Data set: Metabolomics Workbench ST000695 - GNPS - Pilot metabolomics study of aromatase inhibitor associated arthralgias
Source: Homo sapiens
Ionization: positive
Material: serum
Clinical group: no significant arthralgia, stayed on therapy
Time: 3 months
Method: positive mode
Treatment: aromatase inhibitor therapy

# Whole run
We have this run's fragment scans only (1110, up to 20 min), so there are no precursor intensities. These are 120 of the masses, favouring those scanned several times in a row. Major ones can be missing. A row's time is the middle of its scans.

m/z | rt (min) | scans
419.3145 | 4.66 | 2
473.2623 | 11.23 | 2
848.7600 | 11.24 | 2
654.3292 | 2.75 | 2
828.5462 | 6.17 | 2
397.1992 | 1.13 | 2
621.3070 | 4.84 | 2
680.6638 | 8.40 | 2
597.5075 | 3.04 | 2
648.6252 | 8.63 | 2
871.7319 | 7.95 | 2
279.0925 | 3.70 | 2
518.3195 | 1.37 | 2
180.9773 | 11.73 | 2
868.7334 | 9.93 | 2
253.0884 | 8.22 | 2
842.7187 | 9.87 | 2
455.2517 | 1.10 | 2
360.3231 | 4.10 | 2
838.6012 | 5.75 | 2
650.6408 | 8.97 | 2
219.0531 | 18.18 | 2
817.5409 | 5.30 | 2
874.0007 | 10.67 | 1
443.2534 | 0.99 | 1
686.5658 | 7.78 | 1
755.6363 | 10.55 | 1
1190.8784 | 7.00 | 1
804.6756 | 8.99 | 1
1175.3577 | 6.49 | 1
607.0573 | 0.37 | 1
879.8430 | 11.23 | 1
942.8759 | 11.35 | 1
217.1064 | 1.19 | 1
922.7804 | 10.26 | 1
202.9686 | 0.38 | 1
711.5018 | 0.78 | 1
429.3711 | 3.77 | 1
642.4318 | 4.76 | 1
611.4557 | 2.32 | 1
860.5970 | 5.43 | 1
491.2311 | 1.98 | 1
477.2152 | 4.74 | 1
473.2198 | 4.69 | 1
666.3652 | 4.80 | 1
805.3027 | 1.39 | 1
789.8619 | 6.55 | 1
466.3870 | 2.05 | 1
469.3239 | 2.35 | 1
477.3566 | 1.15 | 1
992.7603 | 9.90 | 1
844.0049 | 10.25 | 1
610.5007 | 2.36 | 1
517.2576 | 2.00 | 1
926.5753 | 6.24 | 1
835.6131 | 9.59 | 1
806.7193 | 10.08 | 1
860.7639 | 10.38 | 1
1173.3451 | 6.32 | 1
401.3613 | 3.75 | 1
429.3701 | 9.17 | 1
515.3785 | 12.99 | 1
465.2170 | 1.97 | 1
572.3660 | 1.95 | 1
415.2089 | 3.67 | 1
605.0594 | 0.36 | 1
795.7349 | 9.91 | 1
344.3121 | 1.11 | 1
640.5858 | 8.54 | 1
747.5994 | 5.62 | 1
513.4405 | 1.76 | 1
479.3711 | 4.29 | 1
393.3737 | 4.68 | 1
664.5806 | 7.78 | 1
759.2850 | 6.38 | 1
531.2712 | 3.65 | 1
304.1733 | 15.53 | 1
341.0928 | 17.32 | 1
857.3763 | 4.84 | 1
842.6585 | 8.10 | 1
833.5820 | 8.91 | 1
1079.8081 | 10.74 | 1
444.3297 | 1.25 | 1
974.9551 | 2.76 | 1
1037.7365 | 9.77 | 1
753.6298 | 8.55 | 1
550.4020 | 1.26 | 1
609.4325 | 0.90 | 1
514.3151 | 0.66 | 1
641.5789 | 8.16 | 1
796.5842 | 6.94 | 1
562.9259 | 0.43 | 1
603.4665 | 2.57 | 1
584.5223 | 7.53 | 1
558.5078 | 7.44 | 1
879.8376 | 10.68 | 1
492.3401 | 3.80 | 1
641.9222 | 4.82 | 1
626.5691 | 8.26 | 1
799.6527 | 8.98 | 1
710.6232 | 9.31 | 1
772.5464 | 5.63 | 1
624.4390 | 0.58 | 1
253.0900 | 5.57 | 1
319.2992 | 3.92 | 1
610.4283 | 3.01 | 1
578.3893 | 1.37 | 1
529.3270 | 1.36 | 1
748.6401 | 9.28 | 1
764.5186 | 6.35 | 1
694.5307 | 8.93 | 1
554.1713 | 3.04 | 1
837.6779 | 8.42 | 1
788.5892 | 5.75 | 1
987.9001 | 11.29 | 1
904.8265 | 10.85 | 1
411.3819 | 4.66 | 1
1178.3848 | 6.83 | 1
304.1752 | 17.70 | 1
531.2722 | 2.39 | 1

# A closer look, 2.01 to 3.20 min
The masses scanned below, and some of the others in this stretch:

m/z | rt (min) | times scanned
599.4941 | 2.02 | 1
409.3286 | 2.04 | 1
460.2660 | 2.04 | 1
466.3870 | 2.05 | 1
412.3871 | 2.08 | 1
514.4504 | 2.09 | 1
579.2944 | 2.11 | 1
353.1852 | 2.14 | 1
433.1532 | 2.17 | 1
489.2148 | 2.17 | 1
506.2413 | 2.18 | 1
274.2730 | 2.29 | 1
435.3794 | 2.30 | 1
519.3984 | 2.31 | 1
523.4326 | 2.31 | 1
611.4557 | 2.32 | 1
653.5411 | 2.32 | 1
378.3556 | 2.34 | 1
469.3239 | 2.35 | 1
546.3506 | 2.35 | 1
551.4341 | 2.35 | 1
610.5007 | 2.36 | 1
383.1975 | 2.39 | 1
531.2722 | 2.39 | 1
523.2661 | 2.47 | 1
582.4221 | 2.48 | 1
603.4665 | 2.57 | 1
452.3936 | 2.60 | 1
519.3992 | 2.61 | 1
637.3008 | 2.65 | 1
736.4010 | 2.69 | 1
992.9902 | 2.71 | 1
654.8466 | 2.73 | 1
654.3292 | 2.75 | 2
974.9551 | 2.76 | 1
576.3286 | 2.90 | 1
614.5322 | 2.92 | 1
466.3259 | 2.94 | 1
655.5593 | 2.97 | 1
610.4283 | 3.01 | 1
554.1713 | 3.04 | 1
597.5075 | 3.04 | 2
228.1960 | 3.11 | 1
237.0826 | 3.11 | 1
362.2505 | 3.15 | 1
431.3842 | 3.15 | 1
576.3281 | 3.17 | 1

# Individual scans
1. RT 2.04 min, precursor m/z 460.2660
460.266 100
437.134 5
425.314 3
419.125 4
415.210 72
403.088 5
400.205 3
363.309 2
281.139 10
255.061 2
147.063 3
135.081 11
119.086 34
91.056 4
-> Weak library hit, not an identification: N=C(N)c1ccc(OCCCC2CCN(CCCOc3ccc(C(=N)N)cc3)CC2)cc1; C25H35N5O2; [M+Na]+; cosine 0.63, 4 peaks. Neutral losses: C2H7N to 415.210. By mass alone: 119.086 C9H11+.

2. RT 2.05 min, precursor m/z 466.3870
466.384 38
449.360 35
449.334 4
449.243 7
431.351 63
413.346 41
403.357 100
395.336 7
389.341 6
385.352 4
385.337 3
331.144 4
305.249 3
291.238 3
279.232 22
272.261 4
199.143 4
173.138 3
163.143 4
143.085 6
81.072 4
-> Tentatively the lipid FA 28:4;O2 (C28H48O4, [M+NH4]+).
Annotated peaks: 143.085 C11H11+ | 279.232 C18H31O2+ (loss of C10H21NO2) | 389.341 C26H45O2+ (loss of C2H7NO2) | 403.357 C27H47O2+ (loss of CH5NO2) | 431.351 C28H47O3+ (loss of H2O + NH3) | 449.360 C28H49O4+ (loss of NH3) | 466.384 C28H52NO4+ precursor

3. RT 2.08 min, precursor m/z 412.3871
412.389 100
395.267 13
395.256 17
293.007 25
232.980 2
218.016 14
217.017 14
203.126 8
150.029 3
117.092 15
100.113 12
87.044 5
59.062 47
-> By mass alone: 117.092 C6H13O2+, 100.113 C6H14N+, 87.044 C4H7O2+.

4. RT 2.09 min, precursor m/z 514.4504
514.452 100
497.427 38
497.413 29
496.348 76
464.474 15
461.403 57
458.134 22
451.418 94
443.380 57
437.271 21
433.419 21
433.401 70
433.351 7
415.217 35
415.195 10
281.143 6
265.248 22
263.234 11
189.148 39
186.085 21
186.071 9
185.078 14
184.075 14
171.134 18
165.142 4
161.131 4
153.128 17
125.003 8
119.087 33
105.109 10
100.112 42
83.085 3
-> Neutral losses: NH3 to 497.427. By mass alone: 100.112 C6H14N+.

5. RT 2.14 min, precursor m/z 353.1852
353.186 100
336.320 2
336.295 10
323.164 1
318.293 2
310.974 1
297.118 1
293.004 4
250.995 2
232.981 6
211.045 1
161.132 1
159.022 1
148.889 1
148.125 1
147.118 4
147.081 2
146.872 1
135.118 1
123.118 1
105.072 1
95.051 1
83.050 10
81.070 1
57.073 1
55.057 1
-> By mass alone: 161.132 C12H17+, 147.118 C11H15+, 123.118 C9H15+, 83.050 C5H7O+, 81.070 C6H9+.

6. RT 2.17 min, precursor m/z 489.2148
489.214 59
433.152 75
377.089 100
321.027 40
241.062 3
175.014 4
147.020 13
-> Ion formula probably C23H39O7P2+. Another ion of the same compound would help confirm this.
Annotated peaks: 147.020 C5H8O3P+ | 321.027 C11H15O7P2+ (loss of C12H24) | 377.089 C15H23O7P2+ (loss of C8H16) | 433.152 C19H31O7P2+ (loss of C4H8) | 489.214 C23H39O7P2+ precursor

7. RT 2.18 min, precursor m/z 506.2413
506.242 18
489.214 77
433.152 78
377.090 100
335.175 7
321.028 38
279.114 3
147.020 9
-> Likely formula C23H38O7P2 ([M+NH4]+, ion C23H42NO7P2+).
Ranked candidates for C23H38O7P2 [M+NH4]+: CC(C)(C)c1cc(C(C)(C)C)c(OP2OCC3(CO2)COP(=O)(O)OC3)c(C(C)(C)C)c1 (in silico) (0.18) | none of these (0.82)
Annotated peaks: 147.020 C5H8O3P+ | 321.028 C11H15O7P2+ (loss of C12H27N) | 335.175 C12H33O6P2+ (loss of C11H9NO) | 377.090 C15H23O7P2+ (loss of C8H19N) | 433.152 C19H31O7P2+ (loss of C4H11N) | 489.214 C23H39O7P2+ (loss of NH3) | 506.242 C23H42NO7P2+ precursor

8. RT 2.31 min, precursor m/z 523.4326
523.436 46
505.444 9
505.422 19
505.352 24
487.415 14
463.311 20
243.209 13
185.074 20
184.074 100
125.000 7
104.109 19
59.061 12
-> Neutral losses: 2 H2O to 487.415. By mass alone: 59.061 C2H7N2+.

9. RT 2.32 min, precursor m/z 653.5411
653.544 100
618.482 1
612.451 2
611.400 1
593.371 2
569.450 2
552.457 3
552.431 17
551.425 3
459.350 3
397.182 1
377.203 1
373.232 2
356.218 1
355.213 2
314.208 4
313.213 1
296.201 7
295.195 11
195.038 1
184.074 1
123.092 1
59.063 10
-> Composition C38H73N2O6+; not identified further. Another ion of the same compound would help confirm this.

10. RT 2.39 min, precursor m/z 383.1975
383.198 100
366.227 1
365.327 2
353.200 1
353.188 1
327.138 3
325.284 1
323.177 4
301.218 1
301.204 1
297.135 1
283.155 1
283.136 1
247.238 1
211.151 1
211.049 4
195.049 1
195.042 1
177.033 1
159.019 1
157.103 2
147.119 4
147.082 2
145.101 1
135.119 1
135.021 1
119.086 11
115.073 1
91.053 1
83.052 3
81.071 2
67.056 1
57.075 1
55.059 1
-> Neutral losses: C4H8 to 327.138, C2H4O2 to 323.177. By mass alone: 119.086 C9H11+.

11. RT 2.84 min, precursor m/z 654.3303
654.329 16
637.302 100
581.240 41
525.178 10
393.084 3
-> Ion formula probably C33H54NO8P2+.
Ranked candidates for C33H50O8P2 [M+NH4]+: CC(C)(C)c1ccc(OP2(=O)OCC3(CO2)COP(=O)(Oc2ccc(C(C)(C)C)cc2C(C)(C)C)OC3)c(C(C)(C)C)c1 (0.38) | none of these (0.62)
Annotated peaks: 525.178 C25H35O8P2+ (loss of C8H19N) | 581.240 C29H43O8P2+ (loss of C4H11N) | 637.302 C33H51O8P2+ (loss of NH3) | 654.329 C33H54NO8P2+ precursor

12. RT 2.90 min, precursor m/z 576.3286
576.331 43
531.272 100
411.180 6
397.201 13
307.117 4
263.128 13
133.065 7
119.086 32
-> Candidate ion formulas, none certain: C35H46NO6+, score 0.27; C28H51NO9P+, score 0.18. By mass alone: 119.086 C9H11+.

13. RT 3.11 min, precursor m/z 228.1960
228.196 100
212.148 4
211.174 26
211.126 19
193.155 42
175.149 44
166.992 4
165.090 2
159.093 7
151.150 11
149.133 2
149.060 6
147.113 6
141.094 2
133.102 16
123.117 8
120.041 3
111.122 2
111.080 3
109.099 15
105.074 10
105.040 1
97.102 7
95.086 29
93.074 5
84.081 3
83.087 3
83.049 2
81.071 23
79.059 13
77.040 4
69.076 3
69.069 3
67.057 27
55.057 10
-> Ion formula probably C13H26NO2+. This scan alone may not settle the call.

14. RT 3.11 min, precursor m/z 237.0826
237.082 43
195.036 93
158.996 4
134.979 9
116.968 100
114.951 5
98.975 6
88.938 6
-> Likely inorganic or metal-containing ion.

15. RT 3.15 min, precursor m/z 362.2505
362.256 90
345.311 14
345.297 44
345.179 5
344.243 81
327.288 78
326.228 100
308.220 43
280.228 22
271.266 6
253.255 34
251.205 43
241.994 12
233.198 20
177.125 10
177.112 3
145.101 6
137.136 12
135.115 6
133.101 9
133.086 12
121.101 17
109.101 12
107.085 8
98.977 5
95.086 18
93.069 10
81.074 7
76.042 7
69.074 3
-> Ion formula probably C18H36NO6+. This scan alone may not settle the call.

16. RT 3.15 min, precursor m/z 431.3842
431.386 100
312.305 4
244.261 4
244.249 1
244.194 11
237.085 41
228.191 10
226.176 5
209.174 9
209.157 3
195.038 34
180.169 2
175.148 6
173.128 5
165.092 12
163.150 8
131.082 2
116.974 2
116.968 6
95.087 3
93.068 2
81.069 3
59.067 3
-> Ion formula probably C29H51O2+. This scan alone may not settle the call.

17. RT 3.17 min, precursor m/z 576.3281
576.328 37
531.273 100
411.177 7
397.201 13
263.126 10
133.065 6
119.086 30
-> Neutral losses: C2H7N to 531.273. By mass alone: 119.086 C9H11+.

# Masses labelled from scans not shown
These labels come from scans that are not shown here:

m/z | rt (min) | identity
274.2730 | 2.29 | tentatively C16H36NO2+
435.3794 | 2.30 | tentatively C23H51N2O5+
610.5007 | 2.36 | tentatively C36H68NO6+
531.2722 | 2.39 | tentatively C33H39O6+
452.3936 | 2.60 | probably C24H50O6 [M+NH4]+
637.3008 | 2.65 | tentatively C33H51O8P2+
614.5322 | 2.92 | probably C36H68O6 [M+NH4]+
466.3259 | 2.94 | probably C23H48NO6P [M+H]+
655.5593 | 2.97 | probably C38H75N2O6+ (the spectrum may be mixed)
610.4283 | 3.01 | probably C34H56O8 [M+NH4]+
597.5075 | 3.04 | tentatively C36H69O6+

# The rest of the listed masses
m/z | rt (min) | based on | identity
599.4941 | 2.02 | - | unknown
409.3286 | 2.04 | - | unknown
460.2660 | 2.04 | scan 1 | unknown
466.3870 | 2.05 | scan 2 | tentatively FA 28:4;O2, C28H48O4 [M+NH4]+
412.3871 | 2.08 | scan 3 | unknown
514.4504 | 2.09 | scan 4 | unknown
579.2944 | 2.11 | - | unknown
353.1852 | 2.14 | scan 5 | unknown
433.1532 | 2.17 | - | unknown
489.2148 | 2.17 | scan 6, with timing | probably [M+H]+ of the molecule that gives 506.2413 (C23H38O7P2)
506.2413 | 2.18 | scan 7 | probably C23H38O7P2 [M+NH4]+
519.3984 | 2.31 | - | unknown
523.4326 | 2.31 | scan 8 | unknown
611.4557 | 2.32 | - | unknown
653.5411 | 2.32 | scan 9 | probably C38H73N2O6+
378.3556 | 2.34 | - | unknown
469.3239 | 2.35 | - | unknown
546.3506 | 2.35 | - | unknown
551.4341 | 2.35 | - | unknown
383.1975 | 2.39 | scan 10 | unknown
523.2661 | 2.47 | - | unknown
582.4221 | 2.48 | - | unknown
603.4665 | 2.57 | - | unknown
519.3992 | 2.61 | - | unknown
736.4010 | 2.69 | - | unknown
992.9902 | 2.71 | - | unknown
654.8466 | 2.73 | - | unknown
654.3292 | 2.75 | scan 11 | tentatively C33H54NO8P2+
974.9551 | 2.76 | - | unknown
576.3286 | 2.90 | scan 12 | unknown
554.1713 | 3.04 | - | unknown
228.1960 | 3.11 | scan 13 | tentatively C13H26NO2+
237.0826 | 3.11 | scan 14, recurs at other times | probably an inorganic or metal-containing ion (perhaps background, or a peak's tail)
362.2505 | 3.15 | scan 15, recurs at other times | tentatively C18H36NO6+ (perhaps background, or a peak's tail)
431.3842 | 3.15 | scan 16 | tentatively C29H51O2+
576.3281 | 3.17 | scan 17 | unknown

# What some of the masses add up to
- At 2.18 min, 2 masses probably come from one molecule, C23H38O7P2: 506.2413 [M+NH4]+ and 489.2148 [M+H]+.